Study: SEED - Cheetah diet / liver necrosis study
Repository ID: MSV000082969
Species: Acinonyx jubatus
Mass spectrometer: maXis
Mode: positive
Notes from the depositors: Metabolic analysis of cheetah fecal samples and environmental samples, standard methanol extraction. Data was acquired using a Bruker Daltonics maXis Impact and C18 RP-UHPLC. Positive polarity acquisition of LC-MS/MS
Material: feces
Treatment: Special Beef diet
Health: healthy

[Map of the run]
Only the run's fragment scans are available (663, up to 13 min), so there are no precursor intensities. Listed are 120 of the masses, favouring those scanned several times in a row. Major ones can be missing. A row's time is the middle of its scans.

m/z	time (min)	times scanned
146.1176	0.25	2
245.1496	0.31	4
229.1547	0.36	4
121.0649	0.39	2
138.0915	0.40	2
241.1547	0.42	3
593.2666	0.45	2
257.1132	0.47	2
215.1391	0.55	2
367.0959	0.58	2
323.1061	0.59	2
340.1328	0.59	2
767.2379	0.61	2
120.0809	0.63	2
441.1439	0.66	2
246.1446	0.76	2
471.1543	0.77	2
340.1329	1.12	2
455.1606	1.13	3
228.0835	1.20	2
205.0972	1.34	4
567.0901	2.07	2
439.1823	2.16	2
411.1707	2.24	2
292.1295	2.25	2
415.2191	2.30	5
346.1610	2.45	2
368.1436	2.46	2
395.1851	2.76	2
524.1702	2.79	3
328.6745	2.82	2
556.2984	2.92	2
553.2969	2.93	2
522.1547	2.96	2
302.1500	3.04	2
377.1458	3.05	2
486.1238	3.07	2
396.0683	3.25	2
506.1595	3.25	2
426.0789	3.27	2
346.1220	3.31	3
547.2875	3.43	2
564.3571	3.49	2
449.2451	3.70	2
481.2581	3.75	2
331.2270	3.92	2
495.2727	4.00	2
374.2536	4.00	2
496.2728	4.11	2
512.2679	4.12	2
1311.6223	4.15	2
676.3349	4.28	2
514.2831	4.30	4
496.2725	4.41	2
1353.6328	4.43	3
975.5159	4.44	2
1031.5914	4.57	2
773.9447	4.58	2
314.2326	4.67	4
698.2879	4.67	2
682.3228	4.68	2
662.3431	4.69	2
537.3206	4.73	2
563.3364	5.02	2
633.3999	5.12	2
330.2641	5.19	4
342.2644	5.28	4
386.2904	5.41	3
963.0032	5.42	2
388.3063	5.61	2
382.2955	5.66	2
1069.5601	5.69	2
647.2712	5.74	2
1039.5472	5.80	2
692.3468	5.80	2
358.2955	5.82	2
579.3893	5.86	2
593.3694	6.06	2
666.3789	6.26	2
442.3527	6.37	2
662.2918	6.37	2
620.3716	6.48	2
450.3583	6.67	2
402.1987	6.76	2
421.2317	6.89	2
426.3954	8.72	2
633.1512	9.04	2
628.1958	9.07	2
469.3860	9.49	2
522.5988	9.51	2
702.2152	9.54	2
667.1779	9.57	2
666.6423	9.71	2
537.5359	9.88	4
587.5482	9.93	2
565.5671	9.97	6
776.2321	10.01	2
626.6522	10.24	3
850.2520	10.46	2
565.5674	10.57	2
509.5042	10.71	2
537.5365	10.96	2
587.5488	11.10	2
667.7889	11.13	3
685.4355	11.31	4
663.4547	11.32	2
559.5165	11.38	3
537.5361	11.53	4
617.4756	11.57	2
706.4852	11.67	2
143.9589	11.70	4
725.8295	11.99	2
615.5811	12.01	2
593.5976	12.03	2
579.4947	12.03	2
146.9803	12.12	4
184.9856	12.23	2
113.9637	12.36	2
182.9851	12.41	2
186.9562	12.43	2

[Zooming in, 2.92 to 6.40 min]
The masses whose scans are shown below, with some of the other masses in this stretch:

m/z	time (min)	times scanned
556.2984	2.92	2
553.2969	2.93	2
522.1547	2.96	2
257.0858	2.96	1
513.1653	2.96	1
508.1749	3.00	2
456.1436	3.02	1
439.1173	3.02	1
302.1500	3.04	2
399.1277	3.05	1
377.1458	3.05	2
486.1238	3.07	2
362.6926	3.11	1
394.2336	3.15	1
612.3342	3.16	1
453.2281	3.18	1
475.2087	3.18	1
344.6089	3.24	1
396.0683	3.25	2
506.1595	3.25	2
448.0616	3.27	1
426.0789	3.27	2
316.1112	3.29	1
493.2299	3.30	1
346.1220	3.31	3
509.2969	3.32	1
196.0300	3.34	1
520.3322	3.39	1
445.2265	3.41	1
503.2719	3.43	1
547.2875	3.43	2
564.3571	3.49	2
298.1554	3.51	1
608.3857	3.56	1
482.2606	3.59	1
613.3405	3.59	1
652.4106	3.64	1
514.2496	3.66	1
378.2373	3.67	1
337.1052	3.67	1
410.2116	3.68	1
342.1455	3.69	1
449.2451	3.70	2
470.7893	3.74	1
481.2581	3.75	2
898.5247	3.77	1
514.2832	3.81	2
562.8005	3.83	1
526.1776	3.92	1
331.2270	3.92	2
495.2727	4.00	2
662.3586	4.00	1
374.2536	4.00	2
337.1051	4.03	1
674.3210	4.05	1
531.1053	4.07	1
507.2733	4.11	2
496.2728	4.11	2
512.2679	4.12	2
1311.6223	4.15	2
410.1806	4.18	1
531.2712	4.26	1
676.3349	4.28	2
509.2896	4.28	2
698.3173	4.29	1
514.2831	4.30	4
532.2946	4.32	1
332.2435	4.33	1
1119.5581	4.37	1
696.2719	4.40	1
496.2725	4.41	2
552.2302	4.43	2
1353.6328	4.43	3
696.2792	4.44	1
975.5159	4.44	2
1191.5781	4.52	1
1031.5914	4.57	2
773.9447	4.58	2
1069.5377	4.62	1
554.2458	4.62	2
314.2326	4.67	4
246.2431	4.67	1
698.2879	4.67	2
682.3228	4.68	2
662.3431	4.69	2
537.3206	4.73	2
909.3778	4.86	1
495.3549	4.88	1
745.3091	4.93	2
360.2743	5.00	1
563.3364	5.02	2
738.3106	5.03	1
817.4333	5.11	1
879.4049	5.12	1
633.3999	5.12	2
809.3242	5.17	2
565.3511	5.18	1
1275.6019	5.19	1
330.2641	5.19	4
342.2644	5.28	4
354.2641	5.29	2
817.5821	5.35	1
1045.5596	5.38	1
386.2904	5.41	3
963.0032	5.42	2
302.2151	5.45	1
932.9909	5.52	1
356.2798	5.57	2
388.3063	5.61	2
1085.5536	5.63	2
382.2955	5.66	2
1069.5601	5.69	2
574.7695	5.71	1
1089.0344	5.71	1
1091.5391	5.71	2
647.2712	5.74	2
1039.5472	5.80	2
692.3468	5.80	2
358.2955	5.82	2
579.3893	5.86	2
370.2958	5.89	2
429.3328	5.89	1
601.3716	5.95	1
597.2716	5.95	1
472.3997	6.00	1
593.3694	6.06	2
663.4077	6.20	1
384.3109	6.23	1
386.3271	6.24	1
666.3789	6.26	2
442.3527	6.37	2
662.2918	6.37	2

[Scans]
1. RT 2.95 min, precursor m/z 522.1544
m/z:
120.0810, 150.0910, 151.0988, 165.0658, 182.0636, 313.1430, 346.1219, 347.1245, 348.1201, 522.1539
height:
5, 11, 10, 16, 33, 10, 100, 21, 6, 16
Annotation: C23H28N3O9S+; most likely C23H27N3O9S as [M+H]+. No structure assigned. Confidence 0.77. Likely class: Organooxygen compounds.
Assigned peaks: 120.0810 C8H10N+ | 150.0910 C9H12NO+ | 165.0658 C8H9N2O2+ | 182.0636 C9H12NOS+ | 346.1219 C17H20N3O3S+ loss of C6H8O6 | 522.1539 precursor

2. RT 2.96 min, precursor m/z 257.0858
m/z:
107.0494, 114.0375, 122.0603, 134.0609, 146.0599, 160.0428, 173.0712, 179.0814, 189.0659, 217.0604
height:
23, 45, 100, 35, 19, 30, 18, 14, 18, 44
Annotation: Fragments with one fitting formula: 107.0494 C7H7O+.

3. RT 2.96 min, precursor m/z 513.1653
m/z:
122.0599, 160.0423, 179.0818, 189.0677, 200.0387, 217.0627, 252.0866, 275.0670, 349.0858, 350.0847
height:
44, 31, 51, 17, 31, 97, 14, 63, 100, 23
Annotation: Fragments with one fitting formula: 122.0599 C7H8NO+.

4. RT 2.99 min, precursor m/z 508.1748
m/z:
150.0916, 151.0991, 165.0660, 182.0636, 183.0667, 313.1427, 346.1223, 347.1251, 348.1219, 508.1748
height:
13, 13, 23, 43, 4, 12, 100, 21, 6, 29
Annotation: Ion formula probably C23H30N3O8S+. Confidence 0.63.
Assigned peaks: 150.0916 C9H12NO+ | 151.0991 C9H13NO+• | 165.0660 C8H9N2O2+ | 182.0636 C9H12NOS+ | 346.1223 C17H20N3O3S+ loss of C6H10O5 | 348.1219 C13H22N3O6S+ loss of C10H8O2 | 508.1748 precursor
Possible structures for C23H29N3O8S [M+H]+ (probability): COc1cc2[nH]c(SCc3ncc(C)c(OC)c3C)nc2cc1OC1OC(CO)C(O)C(O)C1O (in silico): 0.11 | something else: 0.89

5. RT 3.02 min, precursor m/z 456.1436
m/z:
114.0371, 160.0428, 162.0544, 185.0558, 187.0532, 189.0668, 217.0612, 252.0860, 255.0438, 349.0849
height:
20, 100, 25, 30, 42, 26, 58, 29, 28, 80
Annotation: Ion formula probably C19H26N3O8S+. Confidence 0.65.
Assigned peaks: 114.0371 C5H8NS+ | 160.0428 C6H10NO2S+ | 162.0544 C9H8NO2+ | 185.0558 C7H9N2O4+ | 187.0532 C7H11N2O2S+ | 189.0668 C10H9N2O2+ | 217.0612 C11H9N2O3+ | 252.0860 C12H14NO5+ | 255.0438 C10H11N2O4S+ | 349.0849 C16H17N2O5S+ loss of C3H9NO3

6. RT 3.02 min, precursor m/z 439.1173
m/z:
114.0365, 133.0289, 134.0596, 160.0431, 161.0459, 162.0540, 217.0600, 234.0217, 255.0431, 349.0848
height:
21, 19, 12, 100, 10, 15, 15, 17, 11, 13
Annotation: Ion formula probably C19H23N2O8S+. Confidence 0.69.
Assigned peaks: 114.0365 C5H8NS+ | 133.0289 C8H5O2+ | 134.0596 C8H8NO+ | 160.0431 C6H10NO2S+ | 217.0600 C11H9N2O3+ | 234.0217 C11H8NO3S+ | 255.0431 C10H11N2O4S+ loss of C9H12O4 | 349.0848 C16H17N2O5S+ loss of C3H6O3

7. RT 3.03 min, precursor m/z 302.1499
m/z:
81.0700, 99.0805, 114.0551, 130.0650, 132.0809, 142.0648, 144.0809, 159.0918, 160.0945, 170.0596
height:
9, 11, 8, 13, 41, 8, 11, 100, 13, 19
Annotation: Likely trp-pro, NC(Cc1c[nH]c2ccccc12)C(=O)N1CCCC1C(=O)O or a close isomer (C16H19N3O3, [M+H]+). Confidence 0.84. Likely class: Carboxylic acids and derivatives.
Assigned peaks: 81.0700 C6H9+ | 99.0805 C6H11O+ | 114.0551 C5H8NO2+ loss of C11H12N2O | 130.0650 C9H8N+ loss of C7H12N2O3 | 132.0809 C9H10N+ loss of C7H10N2O3 | 142.0648 C10H8N+ loss of C6H12N2O3 | 144.0809 C10H10N+ loss of C6H10N2O3 | 159.0918 C10H11N2+ loss of C6H9NO3 | 170.0596 C11H8NO+ loss of C5H12N2O2

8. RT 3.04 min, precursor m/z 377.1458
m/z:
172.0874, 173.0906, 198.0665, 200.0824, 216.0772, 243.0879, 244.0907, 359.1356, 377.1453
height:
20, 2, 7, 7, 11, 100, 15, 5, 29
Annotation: Riboflavin, C17H20N4O6, [M+H]+, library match (level 2). SMILES Cc1cc2nc3c(=O)[nH]c(=O)nc-3n(CC(O)C(O)C(O)CO)c2cc1C. (Organoheterocyclic compounds > Pteridines and derivatives).
Assigned peaks: 172.0874 C10H10N3+ | 198.0665 C11H8N3O+ loss of C6H13NO5 | 200.0824 C11H10N3O+ loss of C6H11NO5 | 243.0879 C12H11N4O2+ loss of C5H10O4 | 359.1356 C17H19N4O5+ loss of H2O | 377.1453 precursor

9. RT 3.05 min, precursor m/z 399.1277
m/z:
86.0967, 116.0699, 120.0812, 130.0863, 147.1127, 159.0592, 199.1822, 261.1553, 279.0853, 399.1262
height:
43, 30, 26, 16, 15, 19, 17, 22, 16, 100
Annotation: Appears at about the same time as scan 8, and the two masses fit one molecule, C17H20N4O6, as [M+H]+ there and [M+Na]+ here. [M+Na]+ of C17H20N4O6; best candidate, uncertain: Riboflavin, Cc1cc2nc3c(=O)[nH]c(=O)nc-3n(CC(O)C(O)C(O)CO)c2cc1C. This scan alone may not settle the call. Confidence 0.52.
Assigned peaks: 86.0967 C5H12N+ | 116.0699 C5H10NO2+ | 120.0812 C8H10N+ | 130.0863 C6H12NO2+ | 147.1127 C6H15N2O2+ | 279.0853 C13H12N4NaO2+ loss of C4H8O4 | 399.1262 precursor
Possible structures for C17H20N4O6 [M+Na]+ (probability): Riboflavin, Cc1cc2nc3c(=O)[nH]c(=O)nc-3n(CC(O)C(O)C(O)CO)c2cc1C: 0.52 | something else: 0.48

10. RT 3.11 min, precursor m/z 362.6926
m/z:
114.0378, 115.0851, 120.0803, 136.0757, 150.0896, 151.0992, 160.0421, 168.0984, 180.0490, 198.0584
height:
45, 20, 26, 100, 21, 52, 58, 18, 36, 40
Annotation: Fragments with one fitting formula: 136.0757 C8H10NO+, 120.0803 C8H10N+.

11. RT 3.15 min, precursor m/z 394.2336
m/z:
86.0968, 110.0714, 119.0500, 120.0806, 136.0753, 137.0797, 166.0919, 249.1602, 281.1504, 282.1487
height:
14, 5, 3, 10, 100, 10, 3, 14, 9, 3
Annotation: C20H32N3O5+; most likely C20H31N3O5 as [M+H]+. No structure assigned. Confidence 0.97.
Assigned peaks: 86.0968 C5H12N+ | 110.0714 C5H8N3+ | 120.0806 C8H10N+ | 136.0753 C8H10NO+ | 249.1602 C14H21N2O2+ loss of C6H11NO3 | 281.1504 C14H21N2O4+ loss of C6H11NO
Possible structures for C20H31N3O5 [M+H]+ (probability): Leu-Tyr-Val, CC(C)CC(N)C(=O)NC(Cc1ccc(O)cc1)C(=O)NC(C(=O)O)C(C)C: 0.06 | Tyr-Ile-Val, CCC(C)C(NC(=O)C(N)Cc1ccc(O)cc1)C(=O)NC(C(=O)O)C(C)C: 0.04 | something else: 0.90

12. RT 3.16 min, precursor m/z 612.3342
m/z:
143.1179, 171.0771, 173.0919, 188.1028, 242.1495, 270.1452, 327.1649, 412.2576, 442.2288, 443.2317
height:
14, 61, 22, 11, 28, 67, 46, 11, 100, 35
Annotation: Ion formula probably C27H46N7O9+. Confidence 0.69.
Assigned peaks: 143.1179 C7H15N2O+ | 171.0771 C7H11N2O3+ | 173.0919 C7H13N2O3+ | 188.1028 C7H14N3O3+ | 242.1495 C11H20N3O3+ | 270.1452 C12H20N3O4+ | 327.1649 C13H27O9+ | 442.2288 C19H32N5O7+ loss of C8H14N2O2

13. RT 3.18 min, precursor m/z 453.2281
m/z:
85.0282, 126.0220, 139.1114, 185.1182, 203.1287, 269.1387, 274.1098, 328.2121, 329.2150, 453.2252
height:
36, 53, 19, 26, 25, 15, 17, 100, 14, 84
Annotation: C19H37N2O8S+; most likely C19H36N2O8S as [M+H]+. No structure assigned. Confidence 0.88.
Assigned peaks: 85.0282 C4H5O2+ | 126.0220 C2H8NO3S+ | 139.1114 C9H15O+ | 185.1182 C10H17O3+ | 203.1287 C10H19O4+ | 269.1387 C14H21O5+ | 328.2121 C17H30NO5+ loss of C2H7NO3S | 453.2252 precursor
Possible structures for C19H36N2O8S [M+H]+ (probability): C[N+](C)(C)CC(CC(=O)[O-])OC(=O)CCCCCCCCC(=O)NCCS(=O)(=O)O (in silico): 0.21 | something else: 0.79

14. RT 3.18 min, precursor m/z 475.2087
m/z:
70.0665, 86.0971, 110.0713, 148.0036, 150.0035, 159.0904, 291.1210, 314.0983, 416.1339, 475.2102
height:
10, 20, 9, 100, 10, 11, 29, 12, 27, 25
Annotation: Comes out with scan 13, and together they fit one molecule, C19H36N2O8S, as [M+H]+ there and [M+Na]+ here. That would make the ion C19H36N2NaO8S+.
Assigned peaks: 86.0971 C5H12N+ | 150.0035 C3H4NO6+ | 416.1339 C16H27NNaO8S+ loss of C3H9N | 475.2102 precursor

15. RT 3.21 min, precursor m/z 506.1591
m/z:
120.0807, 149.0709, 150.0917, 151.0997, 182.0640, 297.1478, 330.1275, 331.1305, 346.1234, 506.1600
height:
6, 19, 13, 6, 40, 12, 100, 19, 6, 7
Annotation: C23H28N3O8S+; most likely C23H27N3O8S as [M+H]+. No structure assigned. Confidence 0.77. Likely class: Benzimidazoles.
Assigned peaks: 120.0807 C8H10N+ | 149.0709 C8H9N2O+ | 150.0917 C9H12NO+ | 182.0640 C9H12NOS+ | 330.1275 C17H20N3O2S+ loss of C6H8O6 | 506.1600 precursor

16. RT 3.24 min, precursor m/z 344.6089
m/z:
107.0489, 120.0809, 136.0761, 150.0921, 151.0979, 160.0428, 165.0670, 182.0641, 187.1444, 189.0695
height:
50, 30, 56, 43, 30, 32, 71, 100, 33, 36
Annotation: Fragments with one fitting formula: 136.0761 C8H10NO+, 120.0809 C8H10N+, 107.0489 C7H7O+.

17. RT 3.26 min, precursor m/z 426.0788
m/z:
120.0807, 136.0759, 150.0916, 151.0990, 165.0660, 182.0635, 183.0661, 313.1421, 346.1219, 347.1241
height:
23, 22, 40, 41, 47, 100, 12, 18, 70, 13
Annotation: C17H20N3O6S2+; most likely C17H19N3O6S2 as [M+H]+. No structure assigned. Confidence 0.75.
Assigned peaks: 120.0807 C8H10N+ | 136.0759 C8H10NO+ | 150.0916 C9H12NO+ | 151.0990 C9H13NO+• | 165.0660 C8H9N2O2+ | 182.0635 C9H12NOS+ | 313.1421 C17H19N3O3+• | 346.1219 C17H20N3O3S+ loss of SO3

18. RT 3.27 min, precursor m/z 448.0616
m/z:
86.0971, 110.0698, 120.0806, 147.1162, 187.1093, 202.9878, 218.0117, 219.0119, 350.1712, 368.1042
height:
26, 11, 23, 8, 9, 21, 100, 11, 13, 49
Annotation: Comes out with scan 17, and together they fit one molecule, C17H19N3O6S2, as [M+H]+ there and [M+Na]+ here. That would make the ion C17H19N3NaO6S2+.
Assigned peaks: 86.0971 C5H12N+ | 110.0698 C3H9N3Na+ | 120.0806 C8H10N+ | 147.1162 C11H15+ | 187.1093 C11H16NaO+ | 202.9878 C7H4N2NaO2S+ | 218.0117 C7H8NO5S+ | 368.1042 C17H19N3NaO3S+ loss of SO3

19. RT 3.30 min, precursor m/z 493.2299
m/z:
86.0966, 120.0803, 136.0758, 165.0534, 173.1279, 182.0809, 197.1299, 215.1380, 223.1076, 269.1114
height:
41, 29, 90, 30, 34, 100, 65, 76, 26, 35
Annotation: Ion formula probably C23H33N4O8+. Confidence 0.54.
Assigned peaks: 86.0966 C5H12N+ | 120.0803 C8H10N+ | 136.0758 C8H10NO+ | 165.0534 C7H7N3O2+• | 173.1279 C8H17N2O2+ | 182.0809 C9H12NO3+ | 223.1076 C11H15N2O3+

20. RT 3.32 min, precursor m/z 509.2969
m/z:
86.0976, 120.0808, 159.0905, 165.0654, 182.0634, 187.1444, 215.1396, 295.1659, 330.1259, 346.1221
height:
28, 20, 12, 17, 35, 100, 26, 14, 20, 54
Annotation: C25H41N4O7+; most likely C25H40N4O7 as [M+H]+. No structure assigned. Confidence 0.92. Likely class: Polypeptides. This scan alone may not settle the call.
Assigned peaks: 120.0808 C8H10N+ | 165.0654 C8H9N2O2+ | 187.1444 C9H19N2O2+ | 215.1396 C10H19N2O3+ | 295.1659 C15H23N2O4+
Possible structures for C25H40N4O7 [M+H]+ (probability): CCC(C)C(NC(=O)C(N)C(C)O)C(=O)NC(CC(C)C)C(=O)NC(Cc1ccc(O)cc1)C(=O)O (in silico): 0.06 | CC(C)CC(NC(=O)C(CC(C)C)NC(=O)C(N)C(C)O)C(=O)NC(Cc1ccc(O)cc1)C(=O)O (in silico): 0.04 | something else: 0.90

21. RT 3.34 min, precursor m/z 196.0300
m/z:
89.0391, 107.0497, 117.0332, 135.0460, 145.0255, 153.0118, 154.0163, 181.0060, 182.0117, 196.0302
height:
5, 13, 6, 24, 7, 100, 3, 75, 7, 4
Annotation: Unknown.

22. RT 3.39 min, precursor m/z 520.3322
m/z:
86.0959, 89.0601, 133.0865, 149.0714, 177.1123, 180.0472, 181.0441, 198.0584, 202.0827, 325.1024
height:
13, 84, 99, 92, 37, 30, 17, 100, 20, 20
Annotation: The ion is C22H50NO12+.

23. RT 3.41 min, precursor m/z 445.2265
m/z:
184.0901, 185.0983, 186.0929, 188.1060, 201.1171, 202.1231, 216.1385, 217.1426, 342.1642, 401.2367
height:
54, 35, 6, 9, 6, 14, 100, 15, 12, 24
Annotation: Precursor loses CO2 to 401.2367. Tentative formulas, best first: C23H33N4O3S+ 0.30.

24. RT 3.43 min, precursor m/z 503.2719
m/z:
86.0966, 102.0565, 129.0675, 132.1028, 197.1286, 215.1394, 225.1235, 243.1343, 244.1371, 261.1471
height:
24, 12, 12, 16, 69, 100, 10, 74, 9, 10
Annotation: Tentatively CC(C)CC(N)C(=O)NC(CCC(=O)O)C(=O)NC(CCC(=O)O)C(=O)NC(CC(C)C)C(=O)O or a related isomer (C22H38N4O9, [M+H]+). Confidence 0.52. Likely class: Polypeptides.
Assigned peaks: 86.0966 C5H12N+ | 132.1028 C6H14NO2+ | 197.1286 C10H17N2O2+ | 215.1394 C10H19N2O3+ | 225.1235 C11H17N2O3+ | 243.1343 C11H19N2O4+
Possible structures for C22H38N4O9 [M+H]+ (probability): CC(C)CC(N)C(=O)NC(CCC(=O)O)C(=O)NC(CCC(=O)O)C(=O)NC(CC(C)C)C(=O)O: 0.34 | something else: 0.66

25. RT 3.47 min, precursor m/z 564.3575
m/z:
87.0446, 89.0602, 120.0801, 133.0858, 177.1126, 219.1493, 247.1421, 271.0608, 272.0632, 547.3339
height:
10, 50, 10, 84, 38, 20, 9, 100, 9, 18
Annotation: The ion is C24H54NO13+. Confidence 0.98. Likely class: Organooxygen compounds.
Assigned peaks: 87.0446 C4H7O2+ | 89.0602 C4H9O2+ | 133.0858 C6H13O3+ | 177.1126 C8H17O4+ | 547.3339 C24H51O13+ loss of NH3

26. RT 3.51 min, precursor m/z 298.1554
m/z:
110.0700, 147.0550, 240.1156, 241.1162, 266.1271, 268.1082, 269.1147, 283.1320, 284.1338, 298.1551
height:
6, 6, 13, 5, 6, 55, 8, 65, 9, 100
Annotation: [M+H]+ of C17H19N3O2; best candidate, uncertain: COc1ccc2nc(Cc3ncc(C)c(OC)c3C)[nH]c2c1. Confidence 0.51.
Assigned peaks: 147.0550 C8H7N2O+ loss of C9H13NO | 240.1156 C16H16O2+• | 268.1082 C15H14N3O2+ loss of C2H6 | 283.1320 C16H17N3O2+• | 298.1551 precursor
Possible structures for C17H19N3O2 [M+H]+ (probability): COc1ccc2nc(Cc3ncc(C)c(OC)c3C)[nH]c2c1: 0.51 | C=C1C(C)=C(OC)C(C)=CN1c1nc2ccc(OC)cc2[nH]1: 0.16 | COc1ccc2c(c1)=NC(C)(c1ncc(C)c(OC)c1C)N=2: 0.04 | something else: 0.29

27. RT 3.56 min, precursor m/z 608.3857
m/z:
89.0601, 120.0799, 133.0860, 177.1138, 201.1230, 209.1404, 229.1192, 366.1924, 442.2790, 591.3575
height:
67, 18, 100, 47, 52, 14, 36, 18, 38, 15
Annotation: Likely HO-PEG13-OH, OCCOCCOCCOCCOCCOCCOCCOCCOCCOCCOCCOCCOCCO (C26H54O14, [M+NH4]+). Confidence 0.85. Likely class: Organooxygen compounds.
Assigned peaks: 89.0601 C4H9O2+ | 133.0860 C6H13O3+ | 209.1404 C12H19NO2+• | 591.3575 C26H55O14+ loss of NH3
Possible structures for C26H54O14 [M+NH4]+ (probability): HO-PEG13-OH, OCCOCCOCCOCCOCCOCCOCCOCCOCCOCCOCCOCCOCCO: 0.85 | something else: 0.15

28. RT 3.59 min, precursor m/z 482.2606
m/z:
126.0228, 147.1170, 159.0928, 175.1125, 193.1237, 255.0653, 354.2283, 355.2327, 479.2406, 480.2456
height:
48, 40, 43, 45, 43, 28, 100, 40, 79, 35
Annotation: Ion formula probably C21H41N2O8S+. The selected precursor is its M+1 isotope peak. Confidence 0.64.

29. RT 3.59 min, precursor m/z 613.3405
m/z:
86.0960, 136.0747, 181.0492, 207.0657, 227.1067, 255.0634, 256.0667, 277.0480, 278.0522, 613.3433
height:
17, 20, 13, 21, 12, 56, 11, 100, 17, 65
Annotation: Elutes with scan 27, and together they fit one molecule, C26H54O14, as [M+NH4]+ there and [M+Na]+ here. From this scan alone: Fragments with one fitting formula: 86.0960 C5H12N+.

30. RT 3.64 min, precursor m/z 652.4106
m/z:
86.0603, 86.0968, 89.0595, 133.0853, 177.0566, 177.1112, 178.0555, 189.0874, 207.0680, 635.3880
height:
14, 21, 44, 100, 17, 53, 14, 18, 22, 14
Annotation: Ion formula probably C28H62NO15+. Confidence 0.80. Likely class: Organooxygen compounds.
Assigned peaks: 89.0595 C4H9O2+ | 133.0853 C6H13O3+ | 177.0566 C13H7N+• | 207.0680 C14H9NO+•

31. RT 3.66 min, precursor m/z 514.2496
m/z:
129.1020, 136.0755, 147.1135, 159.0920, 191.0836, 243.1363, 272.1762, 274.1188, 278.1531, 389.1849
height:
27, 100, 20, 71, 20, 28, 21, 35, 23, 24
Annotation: Fragments with one fitting formula: 159.0920 C10H11N2+, 147.1135 C6H15N2O2+, 136.0755 C8H10NO+, 129.1020 C6H13N2O+.

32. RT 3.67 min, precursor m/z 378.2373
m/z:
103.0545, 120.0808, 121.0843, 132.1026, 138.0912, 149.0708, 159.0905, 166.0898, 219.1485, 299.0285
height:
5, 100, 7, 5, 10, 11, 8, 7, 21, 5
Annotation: C20H32N3O4+; most likely C20H31N3O4 as [M+H]+. No structure assigned. Confidence 0.91.
Assigned peaks: 103.0545 C8H7+ | 120.0808 C8H10N+ | 132.1026 C6H14NO2+ | 138.0912 C8H12NO+ | 149.0708 C8H9N2O+ | 219.1485 C13H19N2O+ loss of C7H13NO3
Possible structures for C20H31N3O4 [M+H]+ (probability): Phe-Val-Ile, CCC(C)C(NC(=O)C(NC(=O)C(N)Cc1ccccc1)C(C)C)C(=O)O: 0.08 | Phe-Val-Leu, CC(C)CC(NC(=O)C(NC(=O)C(N)Cc1ccccc1)C(C)C)C(=O)O: 0.05 | Phe-Ile-Val, CCC(C)C(NC(=O)C(N)Cc1ccccc1)C(=O)NC(C(=O)O)C(C)C: 0.03 | something else: 0.84

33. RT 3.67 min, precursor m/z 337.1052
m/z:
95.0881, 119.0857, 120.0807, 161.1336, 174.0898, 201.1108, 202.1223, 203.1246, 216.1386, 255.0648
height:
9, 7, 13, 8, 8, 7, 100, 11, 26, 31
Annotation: Likely siloxane background ion. This scan alone may not settle the call. Confidence 0.93.

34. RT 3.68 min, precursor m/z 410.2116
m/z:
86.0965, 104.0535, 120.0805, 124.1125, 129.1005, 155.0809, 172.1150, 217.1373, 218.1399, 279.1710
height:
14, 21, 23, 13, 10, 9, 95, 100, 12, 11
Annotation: C20H32N3O4S+; most likely C20H31N3O4S as [M+H]+. No structure assigned. Confidence 0.97. Likely class: Polypeptides.
Assigned peaks: 86.0965 C5H12N+ | 104.0535 C4H10NS+ | 120.0805 C8H10N+ | 124.1125 C8H14N+ | 155.0809 C7H11N2O2+ | 172.1150 C9H18NS+ | 217.1373 C10H21N2OS+ loss of C10H11NO3 | 279.1710 C15H23N2O3+ loss of C5H9NOS

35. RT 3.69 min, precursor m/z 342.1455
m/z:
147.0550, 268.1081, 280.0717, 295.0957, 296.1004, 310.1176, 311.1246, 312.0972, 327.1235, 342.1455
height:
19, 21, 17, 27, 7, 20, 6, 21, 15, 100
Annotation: Ion formula probably C18H20N3O4+. Confidence 0.65.
Assigned peaks: 147.0550 C8H7N2O+ loss of C10H13NO3 | 268.1081 C15H14N3O2+ loss of C3H6O2 | 280.0717 C15H10N3O3+ | 312.0972 C16H14N3O4+ loss of C2H6 | 342.1455 precursor

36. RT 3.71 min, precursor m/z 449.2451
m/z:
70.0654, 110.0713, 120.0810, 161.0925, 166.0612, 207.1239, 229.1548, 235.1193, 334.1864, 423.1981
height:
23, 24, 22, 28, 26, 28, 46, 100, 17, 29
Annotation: Probably not a sample metabolite as such: magnesium adduct ion, MgC17H37N4O8+. Confidence 0.81.

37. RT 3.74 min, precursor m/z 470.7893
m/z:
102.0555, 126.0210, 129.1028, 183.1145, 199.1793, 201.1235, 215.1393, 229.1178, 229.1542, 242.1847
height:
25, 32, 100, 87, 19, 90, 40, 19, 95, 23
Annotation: Fragments with one fitting formula: 129.1028 C6H13N2O+, 102.0555 C4H8NO2+.

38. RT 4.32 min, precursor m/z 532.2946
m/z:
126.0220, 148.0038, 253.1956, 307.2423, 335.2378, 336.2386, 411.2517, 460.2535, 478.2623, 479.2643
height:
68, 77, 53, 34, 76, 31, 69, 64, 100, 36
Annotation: Ion formula probably C26H46NO8S+. Confidence 0.57.
Assigned peaks: 126.0220 C2H8NO3S+ | 253.1956 C19H25+ | 307.2423 C23H31+ | 335.2378 C24H31O+ | 460.2535 C26H38NO4S+ | 478.2623 C26H40NO5S+ loss of 3 H2O

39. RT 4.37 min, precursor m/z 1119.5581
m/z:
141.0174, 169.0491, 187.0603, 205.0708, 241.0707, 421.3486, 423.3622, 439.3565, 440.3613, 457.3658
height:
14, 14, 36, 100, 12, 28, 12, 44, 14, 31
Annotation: C54H87O24+; most likely C54H86O24 as [M+H]+. No structure assigned. Confidence 0.90.
Assigned peaks: 141.0174 C6H5O4+ | 169.0491 C8H9O4+ | 187.0603 C8H11O5+ | 205.0708 C8H13O6+ | 241.0707 C11H13O6+ | 423.3622 C30H47O+ | 439.3565 C30H47O2+

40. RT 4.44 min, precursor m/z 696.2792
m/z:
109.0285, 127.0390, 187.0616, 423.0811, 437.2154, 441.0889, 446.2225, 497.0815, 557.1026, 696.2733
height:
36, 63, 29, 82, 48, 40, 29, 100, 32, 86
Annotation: Fragments with one fitting formula: 127.0390 C6H7O3+, 109.0285 C6H5O2+.

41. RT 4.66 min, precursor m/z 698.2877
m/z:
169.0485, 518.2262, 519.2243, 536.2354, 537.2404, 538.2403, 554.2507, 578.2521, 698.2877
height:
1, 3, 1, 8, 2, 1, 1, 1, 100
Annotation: Precursor loses C6H10O5 to 536.2354, C6H12O6 to 518.2262.

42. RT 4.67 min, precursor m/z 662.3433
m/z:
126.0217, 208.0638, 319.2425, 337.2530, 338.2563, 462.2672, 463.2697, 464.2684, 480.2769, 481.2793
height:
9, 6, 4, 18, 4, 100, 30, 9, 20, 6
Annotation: Tentative formulas, best first: C37H48N3O8+ 0.13.

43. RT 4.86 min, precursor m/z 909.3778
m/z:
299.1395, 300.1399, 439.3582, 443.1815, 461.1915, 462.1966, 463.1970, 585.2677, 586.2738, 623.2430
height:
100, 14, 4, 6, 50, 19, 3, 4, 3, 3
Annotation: Tentatively C=CC1=C(C)C(=Cc2[nH]c(Cc3[nH]c(C=C4NC(=O)C(C)=C4C=C)c(C)c3CCC(=O)OC3OC(CO)C(O)C(O)C3O)c(CCC(=O)OC3OC(CO)C(O)C(O)C3O)c2C)NC1=O or a related isomer (C45H56N4O16, [M+H]+). Confidence 0.56. Likely class: Tetrapyrroles and derivatives.
Assigned peaks: 299.1395 C17H19N2O3+ | 443.1815 C23H27N2O7+

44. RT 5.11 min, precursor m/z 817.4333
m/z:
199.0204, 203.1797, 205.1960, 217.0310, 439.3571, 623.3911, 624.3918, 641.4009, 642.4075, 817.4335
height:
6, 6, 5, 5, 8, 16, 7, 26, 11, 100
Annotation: Likely Wedelin, CC1(C)CCC2(C(=O)OC3OC(CO)C(O)C(O)C3O)CCC3(C)C(=CCC4C5(C)CCC(OC6OC(C(=O)O)C(O)C(O)C6O)C(C)(C)C5CCC43C)C2C1 or a close isomer (C42H66O14, [M+Na]+). Confidence 0.85. Likely class: Prenol lipids.
Assigned peaks: 203.1797 C15H23+ | 205.1960 C15H25+ | 439.3571 C30H47O2+ | 623.3911 C36H56NaO7+ loss of C6H10O7 | 641.4009 C36H58NaO8+ loss of C6H8O6 | 817.4335 precursor
Possible structures for C42H66O14 [M+Na]+ (probability): Wedelin, CC1(C)CCC2(C(=O)OC3OC(CO)C(O)C(O)C3O)CCC3(C)C(=CCC4C5(C)CCC(OC6OC(C(=O)O)C(O)C(O)C6O)C(C)(C)C5CCC43C)C2C1: 0.20 | CC1CCC2(C(=O)OC3OC(CO)C(O)C(O)C3O)CCC3(C)C(=CCC4C5(C)CCC(OC6OC(C(=O)O)C(O)C(O)C6O)C(C)(C)C5CCC43C)C2C1C: 0.07 | CC1(C(=O)OC2OC(CO)C(O)C(O)C2O)CCC2(C)CCC3(C)C(=CCC4C5(C)CCC(OC6OC(C(=O)O)C(O)C(O)C6O)C(C)(C)C5CCC43C)C2C1: 0.03 | something else: 0.70

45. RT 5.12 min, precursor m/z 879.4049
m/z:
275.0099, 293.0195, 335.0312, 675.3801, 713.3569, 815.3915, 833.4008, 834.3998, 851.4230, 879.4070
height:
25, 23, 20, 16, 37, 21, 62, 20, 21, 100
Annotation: Precursor loses CH2O2 to 833.4008, CH2O2 + H2O to 815.3915.

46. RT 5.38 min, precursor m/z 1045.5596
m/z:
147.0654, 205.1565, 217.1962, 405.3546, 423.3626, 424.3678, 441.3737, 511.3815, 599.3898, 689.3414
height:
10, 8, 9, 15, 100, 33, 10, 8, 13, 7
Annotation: Fragments with one fitting formula: 147.0654 C6H11O4+.

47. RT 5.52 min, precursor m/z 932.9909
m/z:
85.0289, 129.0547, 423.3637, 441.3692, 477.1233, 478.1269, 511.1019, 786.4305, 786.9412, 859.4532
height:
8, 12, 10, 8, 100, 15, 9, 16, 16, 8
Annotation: Fragments with one fitting formula: 129.0547 C6H9O3+, 85.0289 C4H5O2+.

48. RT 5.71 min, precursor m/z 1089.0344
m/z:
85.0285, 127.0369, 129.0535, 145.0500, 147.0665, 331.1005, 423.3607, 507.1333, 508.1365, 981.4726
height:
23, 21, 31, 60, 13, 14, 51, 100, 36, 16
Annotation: Fragments with one fitting formula: 147.0665 C7H7N4+, 145.0500 C6H9O4+, 85.0285 C4H5O2+.

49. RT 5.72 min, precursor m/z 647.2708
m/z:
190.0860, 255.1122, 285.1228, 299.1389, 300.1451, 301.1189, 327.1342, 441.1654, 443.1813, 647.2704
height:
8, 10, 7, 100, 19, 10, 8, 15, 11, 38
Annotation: Not annotated.

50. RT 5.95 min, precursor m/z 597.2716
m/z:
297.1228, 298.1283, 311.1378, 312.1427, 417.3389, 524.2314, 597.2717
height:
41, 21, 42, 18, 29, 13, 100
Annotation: C34H37N4O6+; most likely C34H36N4O6 as [M+H]+. No structure assigned. Confidence 0.82. Likely class: Tetrapyrroles and derivatives. This scan alone may not settle the call.
Assigned peaks: 297.1228 C17H17N2O3+ | 298.1283 C14H20NO6+ | 524.2314 C32H32N2O5+• | 597.2717 precursor

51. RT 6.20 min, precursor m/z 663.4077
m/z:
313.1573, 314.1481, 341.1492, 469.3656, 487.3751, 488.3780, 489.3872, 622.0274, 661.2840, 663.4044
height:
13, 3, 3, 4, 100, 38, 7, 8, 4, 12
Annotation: C35H60NaO10+; most likely C35H60O10 as [M+Na]+. No structure assigned. Confidence 0.83. Likely class: Steroids and steroid derivatives.
Assigned peaks: 469.3656 C29H50NaO3+ loss of C6H10O7 | 487.3751 C29H52NaO4+ loss of C6H8O6 | 663.4044 precursor

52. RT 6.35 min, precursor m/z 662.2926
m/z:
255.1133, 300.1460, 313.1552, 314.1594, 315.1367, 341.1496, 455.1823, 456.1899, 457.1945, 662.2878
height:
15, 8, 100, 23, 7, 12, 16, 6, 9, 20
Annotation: No annotation.

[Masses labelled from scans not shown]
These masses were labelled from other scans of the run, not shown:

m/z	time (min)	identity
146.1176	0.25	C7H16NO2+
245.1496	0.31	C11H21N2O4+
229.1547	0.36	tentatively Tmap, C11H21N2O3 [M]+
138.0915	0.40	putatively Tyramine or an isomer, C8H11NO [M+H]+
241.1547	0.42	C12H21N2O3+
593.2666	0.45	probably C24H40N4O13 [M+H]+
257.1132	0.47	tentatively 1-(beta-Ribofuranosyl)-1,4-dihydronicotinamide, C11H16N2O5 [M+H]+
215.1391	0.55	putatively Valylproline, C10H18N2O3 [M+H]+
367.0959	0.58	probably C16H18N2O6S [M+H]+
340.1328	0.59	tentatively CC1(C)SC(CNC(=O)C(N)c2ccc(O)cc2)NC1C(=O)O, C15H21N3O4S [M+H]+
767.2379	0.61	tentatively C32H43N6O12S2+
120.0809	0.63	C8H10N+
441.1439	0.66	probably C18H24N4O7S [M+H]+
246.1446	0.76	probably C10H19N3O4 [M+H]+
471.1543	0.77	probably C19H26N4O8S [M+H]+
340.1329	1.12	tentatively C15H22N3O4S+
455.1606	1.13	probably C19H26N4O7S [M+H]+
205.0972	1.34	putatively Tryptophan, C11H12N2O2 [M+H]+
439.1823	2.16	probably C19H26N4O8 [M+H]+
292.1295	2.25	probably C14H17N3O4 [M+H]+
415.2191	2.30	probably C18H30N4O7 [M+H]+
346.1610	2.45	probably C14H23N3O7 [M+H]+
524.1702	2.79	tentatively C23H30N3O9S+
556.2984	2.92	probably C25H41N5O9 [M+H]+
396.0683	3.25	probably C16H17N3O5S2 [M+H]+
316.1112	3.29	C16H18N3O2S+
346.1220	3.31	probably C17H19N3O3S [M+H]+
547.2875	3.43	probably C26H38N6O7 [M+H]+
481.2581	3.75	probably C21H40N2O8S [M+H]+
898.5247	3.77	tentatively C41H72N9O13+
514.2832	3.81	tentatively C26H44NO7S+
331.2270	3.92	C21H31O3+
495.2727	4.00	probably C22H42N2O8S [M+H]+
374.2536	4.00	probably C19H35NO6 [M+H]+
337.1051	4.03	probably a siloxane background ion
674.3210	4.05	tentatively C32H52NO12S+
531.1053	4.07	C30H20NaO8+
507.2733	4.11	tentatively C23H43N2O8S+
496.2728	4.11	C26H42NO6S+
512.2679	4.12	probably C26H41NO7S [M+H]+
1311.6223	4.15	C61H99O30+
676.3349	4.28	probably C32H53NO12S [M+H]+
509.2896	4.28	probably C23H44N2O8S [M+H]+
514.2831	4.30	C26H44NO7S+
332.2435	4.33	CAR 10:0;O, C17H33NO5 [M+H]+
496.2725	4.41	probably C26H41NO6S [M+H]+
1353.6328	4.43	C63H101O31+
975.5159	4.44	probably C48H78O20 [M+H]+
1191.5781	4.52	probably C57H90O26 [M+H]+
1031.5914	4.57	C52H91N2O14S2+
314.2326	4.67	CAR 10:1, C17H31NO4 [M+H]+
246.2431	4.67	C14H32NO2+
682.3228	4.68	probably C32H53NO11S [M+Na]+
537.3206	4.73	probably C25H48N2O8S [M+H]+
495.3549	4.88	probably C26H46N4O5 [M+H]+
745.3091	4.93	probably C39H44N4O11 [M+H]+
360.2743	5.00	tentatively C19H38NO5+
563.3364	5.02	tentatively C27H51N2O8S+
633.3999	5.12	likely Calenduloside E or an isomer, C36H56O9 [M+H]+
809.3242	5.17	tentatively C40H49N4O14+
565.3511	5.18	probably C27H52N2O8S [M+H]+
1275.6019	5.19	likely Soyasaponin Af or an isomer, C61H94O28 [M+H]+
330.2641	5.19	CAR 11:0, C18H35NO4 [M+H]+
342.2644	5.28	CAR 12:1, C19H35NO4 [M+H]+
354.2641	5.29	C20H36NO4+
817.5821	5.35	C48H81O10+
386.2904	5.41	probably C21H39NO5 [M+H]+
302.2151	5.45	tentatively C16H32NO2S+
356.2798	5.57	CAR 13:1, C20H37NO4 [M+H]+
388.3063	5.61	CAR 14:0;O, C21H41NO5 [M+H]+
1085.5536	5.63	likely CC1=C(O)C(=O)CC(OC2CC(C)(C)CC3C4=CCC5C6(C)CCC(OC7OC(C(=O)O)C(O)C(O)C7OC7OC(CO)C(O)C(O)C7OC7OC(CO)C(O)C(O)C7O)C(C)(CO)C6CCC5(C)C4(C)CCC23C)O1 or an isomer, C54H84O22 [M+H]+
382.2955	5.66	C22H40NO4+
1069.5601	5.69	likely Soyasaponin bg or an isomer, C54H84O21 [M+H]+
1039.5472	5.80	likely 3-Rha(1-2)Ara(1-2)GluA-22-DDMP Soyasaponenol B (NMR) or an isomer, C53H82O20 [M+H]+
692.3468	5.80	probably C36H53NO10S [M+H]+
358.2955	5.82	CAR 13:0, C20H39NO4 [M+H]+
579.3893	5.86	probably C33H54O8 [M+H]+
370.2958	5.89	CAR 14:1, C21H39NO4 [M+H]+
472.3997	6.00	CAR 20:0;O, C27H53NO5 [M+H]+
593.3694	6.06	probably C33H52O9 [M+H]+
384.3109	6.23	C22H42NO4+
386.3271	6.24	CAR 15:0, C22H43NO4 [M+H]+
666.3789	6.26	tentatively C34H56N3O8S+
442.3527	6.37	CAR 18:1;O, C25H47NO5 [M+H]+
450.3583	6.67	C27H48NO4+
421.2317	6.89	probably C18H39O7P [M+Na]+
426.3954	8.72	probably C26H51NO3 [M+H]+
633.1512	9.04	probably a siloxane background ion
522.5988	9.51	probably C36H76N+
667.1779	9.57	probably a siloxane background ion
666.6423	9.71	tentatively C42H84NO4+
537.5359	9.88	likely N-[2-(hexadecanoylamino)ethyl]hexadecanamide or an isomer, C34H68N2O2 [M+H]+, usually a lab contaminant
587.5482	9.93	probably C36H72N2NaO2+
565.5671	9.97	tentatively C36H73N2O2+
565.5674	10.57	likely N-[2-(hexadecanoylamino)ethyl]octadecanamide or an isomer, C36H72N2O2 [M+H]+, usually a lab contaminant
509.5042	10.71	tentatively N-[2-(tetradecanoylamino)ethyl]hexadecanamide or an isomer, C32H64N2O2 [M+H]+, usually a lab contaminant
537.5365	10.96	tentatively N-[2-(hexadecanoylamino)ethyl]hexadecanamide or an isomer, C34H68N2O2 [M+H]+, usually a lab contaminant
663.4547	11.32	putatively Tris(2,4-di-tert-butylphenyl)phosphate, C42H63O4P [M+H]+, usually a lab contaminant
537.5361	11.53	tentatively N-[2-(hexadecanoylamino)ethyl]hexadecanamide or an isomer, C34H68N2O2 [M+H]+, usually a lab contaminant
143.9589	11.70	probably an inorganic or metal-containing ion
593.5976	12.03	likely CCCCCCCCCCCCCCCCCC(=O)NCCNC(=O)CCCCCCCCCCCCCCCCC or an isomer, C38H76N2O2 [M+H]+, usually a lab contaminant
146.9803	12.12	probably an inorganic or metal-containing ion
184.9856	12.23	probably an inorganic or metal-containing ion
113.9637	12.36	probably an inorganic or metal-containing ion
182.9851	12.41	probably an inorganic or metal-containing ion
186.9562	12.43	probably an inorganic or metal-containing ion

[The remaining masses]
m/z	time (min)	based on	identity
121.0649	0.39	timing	probably [M+H-NH3]+ of the molecule that gives 138.0915 (putatively Tyramine or an isomer)
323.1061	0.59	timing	probably [M+H-NH3]+ of the molecule that gives 340.1328 (tentatively CC1(C)SC(CNC(=O)C(N)c2ccc(O)cc2)NC1C(=O)O)
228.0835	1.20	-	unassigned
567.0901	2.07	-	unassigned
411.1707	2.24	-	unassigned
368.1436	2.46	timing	probably [M+Na]+ of the molecule that gives 346.1610 (C14H23N3O7)
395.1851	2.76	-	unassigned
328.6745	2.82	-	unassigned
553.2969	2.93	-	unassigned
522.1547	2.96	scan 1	probably C23H27N3O9S [M+H]+
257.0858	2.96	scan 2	unassigned
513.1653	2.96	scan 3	unassigned
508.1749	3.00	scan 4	tentatively C23H30N3O8S+
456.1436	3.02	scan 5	tentatively C19H26N3O8S+
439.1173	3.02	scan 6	tentatively C19H23N2O8S+
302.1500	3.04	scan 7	likely trp-pro or an isomer, C16H19N3O3 [M+H]+
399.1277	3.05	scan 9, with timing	probably [M+Na]+ of the molecule that gives 377.1458 (putatively Riboflavin)
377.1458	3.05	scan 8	putatively Riboflavin, C17H20N4O6 [M+H]+
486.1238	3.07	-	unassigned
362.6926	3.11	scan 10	unassigned
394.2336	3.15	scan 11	probably C20H31N3O5 [M+H]+
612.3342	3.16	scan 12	tentatively C27H46N7O9+
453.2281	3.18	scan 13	probably C19H36N2O8S [M+H]+
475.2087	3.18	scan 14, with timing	probably [M+Na]+ of the molecule that gives 453.2281 (C19H36N2O8S)
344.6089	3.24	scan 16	unassigned
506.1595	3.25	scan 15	probably C23H27N3O8S [M+H]+
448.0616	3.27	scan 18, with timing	probably [M+Na]+ of the molecule that gives 426.0789 (C17H19N3O6S2)
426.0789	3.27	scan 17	probably C17H19N3O6S2 [M+H]+
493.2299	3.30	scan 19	tentatively C23H33N4O8+
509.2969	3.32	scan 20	probably C25H40N4O7 [M+H]+
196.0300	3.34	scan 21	unassigned
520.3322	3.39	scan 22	probably C22H50NO12+
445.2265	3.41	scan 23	unassigned
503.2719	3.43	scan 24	tentatively CC(C)CC(N)C(=O)NC(CCC(=O)O)C(=O)NC(CCC(=O)O)C(=O)NC(CC(C)C)C(=O)O or an isomer, C22H38N4O9 [M+H]+
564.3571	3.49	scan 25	C24H54NO13+
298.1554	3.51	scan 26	tentatively COc1ccc2nc(Cc3ncc(C)c(OC)c3C)[nH]c2c1, C17H19N3O2 [M+H]+
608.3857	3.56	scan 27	likely HO-PEG13-OH, C26H54O14 [M+NH4]+, usually a lab contaminant
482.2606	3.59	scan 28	perhaps an isotope peak of C21H41N2O8S+
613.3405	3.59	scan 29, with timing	probably [M+Na]+ of the molecule that gives 608.3857 (likely HO-PEG13-OH), usually a lab contaminant
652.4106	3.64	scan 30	tentatively C28H62NO15+
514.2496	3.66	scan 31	unassigned
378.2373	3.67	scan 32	probably C20H31N3O4 [M+H]+
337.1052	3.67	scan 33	probably a siloxane background ion
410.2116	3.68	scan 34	probably C20H31N3O4S [M+H]+
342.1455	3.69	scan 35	tentatively C18H20N3O4+
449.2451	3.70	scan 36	probably a magnesium adduct ion
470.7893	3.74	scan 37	unassigned
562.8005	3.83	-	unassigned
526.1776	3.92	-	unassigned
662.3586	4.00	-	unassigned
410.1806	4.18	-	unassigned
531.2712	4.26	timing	probably [M+Na]+ of the molecule that gives 509.2896 (C23H44N2O8S)
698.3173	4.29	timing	probably [M+Na]+ of the molecule that gives 676.3349 (C32H53NO12S)
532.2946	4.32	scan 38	tentatively C26H46NO8S+
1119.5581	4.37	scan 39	probably C54H86O24 [M+H]+
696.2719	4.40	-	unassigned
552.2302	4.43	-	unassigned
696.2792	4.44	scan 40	unassigned
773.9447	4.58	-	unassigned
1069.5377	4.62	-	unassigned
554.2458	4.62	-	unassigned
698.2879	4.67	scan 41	unassigned
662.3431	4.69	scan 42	unassigned
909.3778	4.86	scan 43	tentatively C=CC1=C(C)C(=Cc2[nH]c(Cc3[nH]c(C=C4NC(=O)C(C)=C4C=C)c(C)c3CCC(=O)OC3OC(CO)C(O)C(O)C3O)c(CCC(=O)OC3OC(CO)C(O)C(O)C3O)c2C)NC1=O or an isomer, C45H56N4O16 [M+H]+
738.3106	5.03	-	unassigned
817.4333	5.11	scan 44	likely Wedelin or an isomer, C42H66O14 [M+Na]+
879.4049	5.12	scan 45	unassigned
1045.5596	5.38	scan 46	unassigned
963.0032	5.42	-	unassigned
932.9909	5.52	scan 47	unassigned
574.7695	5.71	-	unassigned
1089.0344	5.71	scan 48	unassigned
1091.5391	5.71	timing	probably [M+Na]+ of the molecule that gives 1069.5601 (likely Soyasaponin bg or an isomer)
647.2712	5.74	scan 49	unassigned
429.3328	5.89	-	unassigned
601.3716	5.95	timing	probably [M+Na]+ of the molecule that gives 579.3893 (C33H54O8)
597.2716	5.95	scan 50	probably C34H36N4O6 [M+H]+
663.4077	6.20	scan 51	probably C35H60O10 [M+Na]+
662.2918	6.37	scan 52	unassigned
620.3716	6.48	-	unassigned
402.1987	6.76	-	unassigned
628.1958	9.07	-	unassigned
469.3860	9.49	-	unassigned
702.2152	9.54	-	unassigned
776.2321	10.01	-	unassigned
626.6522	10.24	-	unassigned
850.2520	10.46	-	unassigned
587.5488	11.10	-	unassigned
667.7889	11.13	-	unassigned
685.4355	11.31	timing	probably [M+Na]+ of the molecule that gives 663.4547 (putatively Tris(2,4-di-tert-butylphenyl)phosphate), usually a lab contaminant
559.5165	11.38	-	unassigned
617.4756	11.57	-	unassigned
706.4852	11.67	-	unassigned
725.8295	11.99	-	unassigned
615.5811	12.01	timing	probably [M+Na]+ of the molecule that gives 593.5976 (C38H76N2O2), usually a lab contaminant
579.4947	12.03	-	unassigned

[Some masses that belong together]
- At 0.40 min, 2 masses probably come from one molecule, putatively Tyramine or an isomer (C8H11NO): 138.0915 [M+H]+ and 121.0649 [M+H-NH3]+.
- At 0.59 min, 2 masses probably come from one molecule, tentatively CC1(C)SC(CNC(=O)C(N)c2ccc(O)cc2)NC1C(=O)O (C15H21N3O4S): 340.1328 [M+H]+ and 323.1061 [M+H-NH3]+.
- At 2.45 min, 2 masses probably come from one molecule, C14H23N3O7: 346.1610 [M+H]+ and 368.1436 [M+Na]+.
- At 3.05 min, 2 masses probably come from one molecule, putatively Riboflavin (C17H20N4O6): 377.1458 [M+H]+ and 399.1277 [M+Na]+.
- At 3.18 min, 2 masses probably come from one molecule, C19H36N2O8S: 453.2281 [M+H]+ and 475.2087 [M+Na]+.
- At 3.27 min, 2 masses probably come from one molecule, C17H19N3O6S2: 426.0789 [M+H]+ and 448.0616 [M+Na]+.
- At 3.56 min, 2 masses probably come from one molecule, likely HO-PEG13-OH (C26H54O14), usually a lab contaminant: 608.3857 [M+NH4]+ and 613.3405 [M+Na]+.
- At 4.28 min, 2 masses probably come from one molecule, C32H53NO12S: 676.3349 [M+H]+ and 698.3173 [M+Na]+.
- At 4.28 min, 2 masses probably come from one molecule, C23H44N2O8S: 509.2896 [M+H]+ and 531.2712 [M+Na]+.
- At 5.69 min, 2 masses probably come from one molecule, likely Soyasaponin bg or an isomer (C54H84O21): 1069.5601 [M+H]+ and 1091.5391 [M+Na]+.
- At 5.86 min, 2 masses probably come from one molecule, C33H54O8: 579.3893 [M+H]+ and 601.3716 [M+Na]+.
- At 11.32 min, 2 masses probably come from one molecule, putatively Tris(2,4-di-tert-butylphenyl)phosphate (C42H63O4P), usually a lab contaminant: 663.4547 [M+H]+ and 685.4355 [M+Na]+.
- At 12.03 min, 2 masses probably come from one molecule, likely CCCCCCCCCCCCCCCCCC(=O)NCCNC(=O)CCCCCCCCCCCCCCCCC or an isomer (C38H76N2O2), usually a lab contaminant: 593.5976 [M+H]+ and 615.5811 [M+Na]+.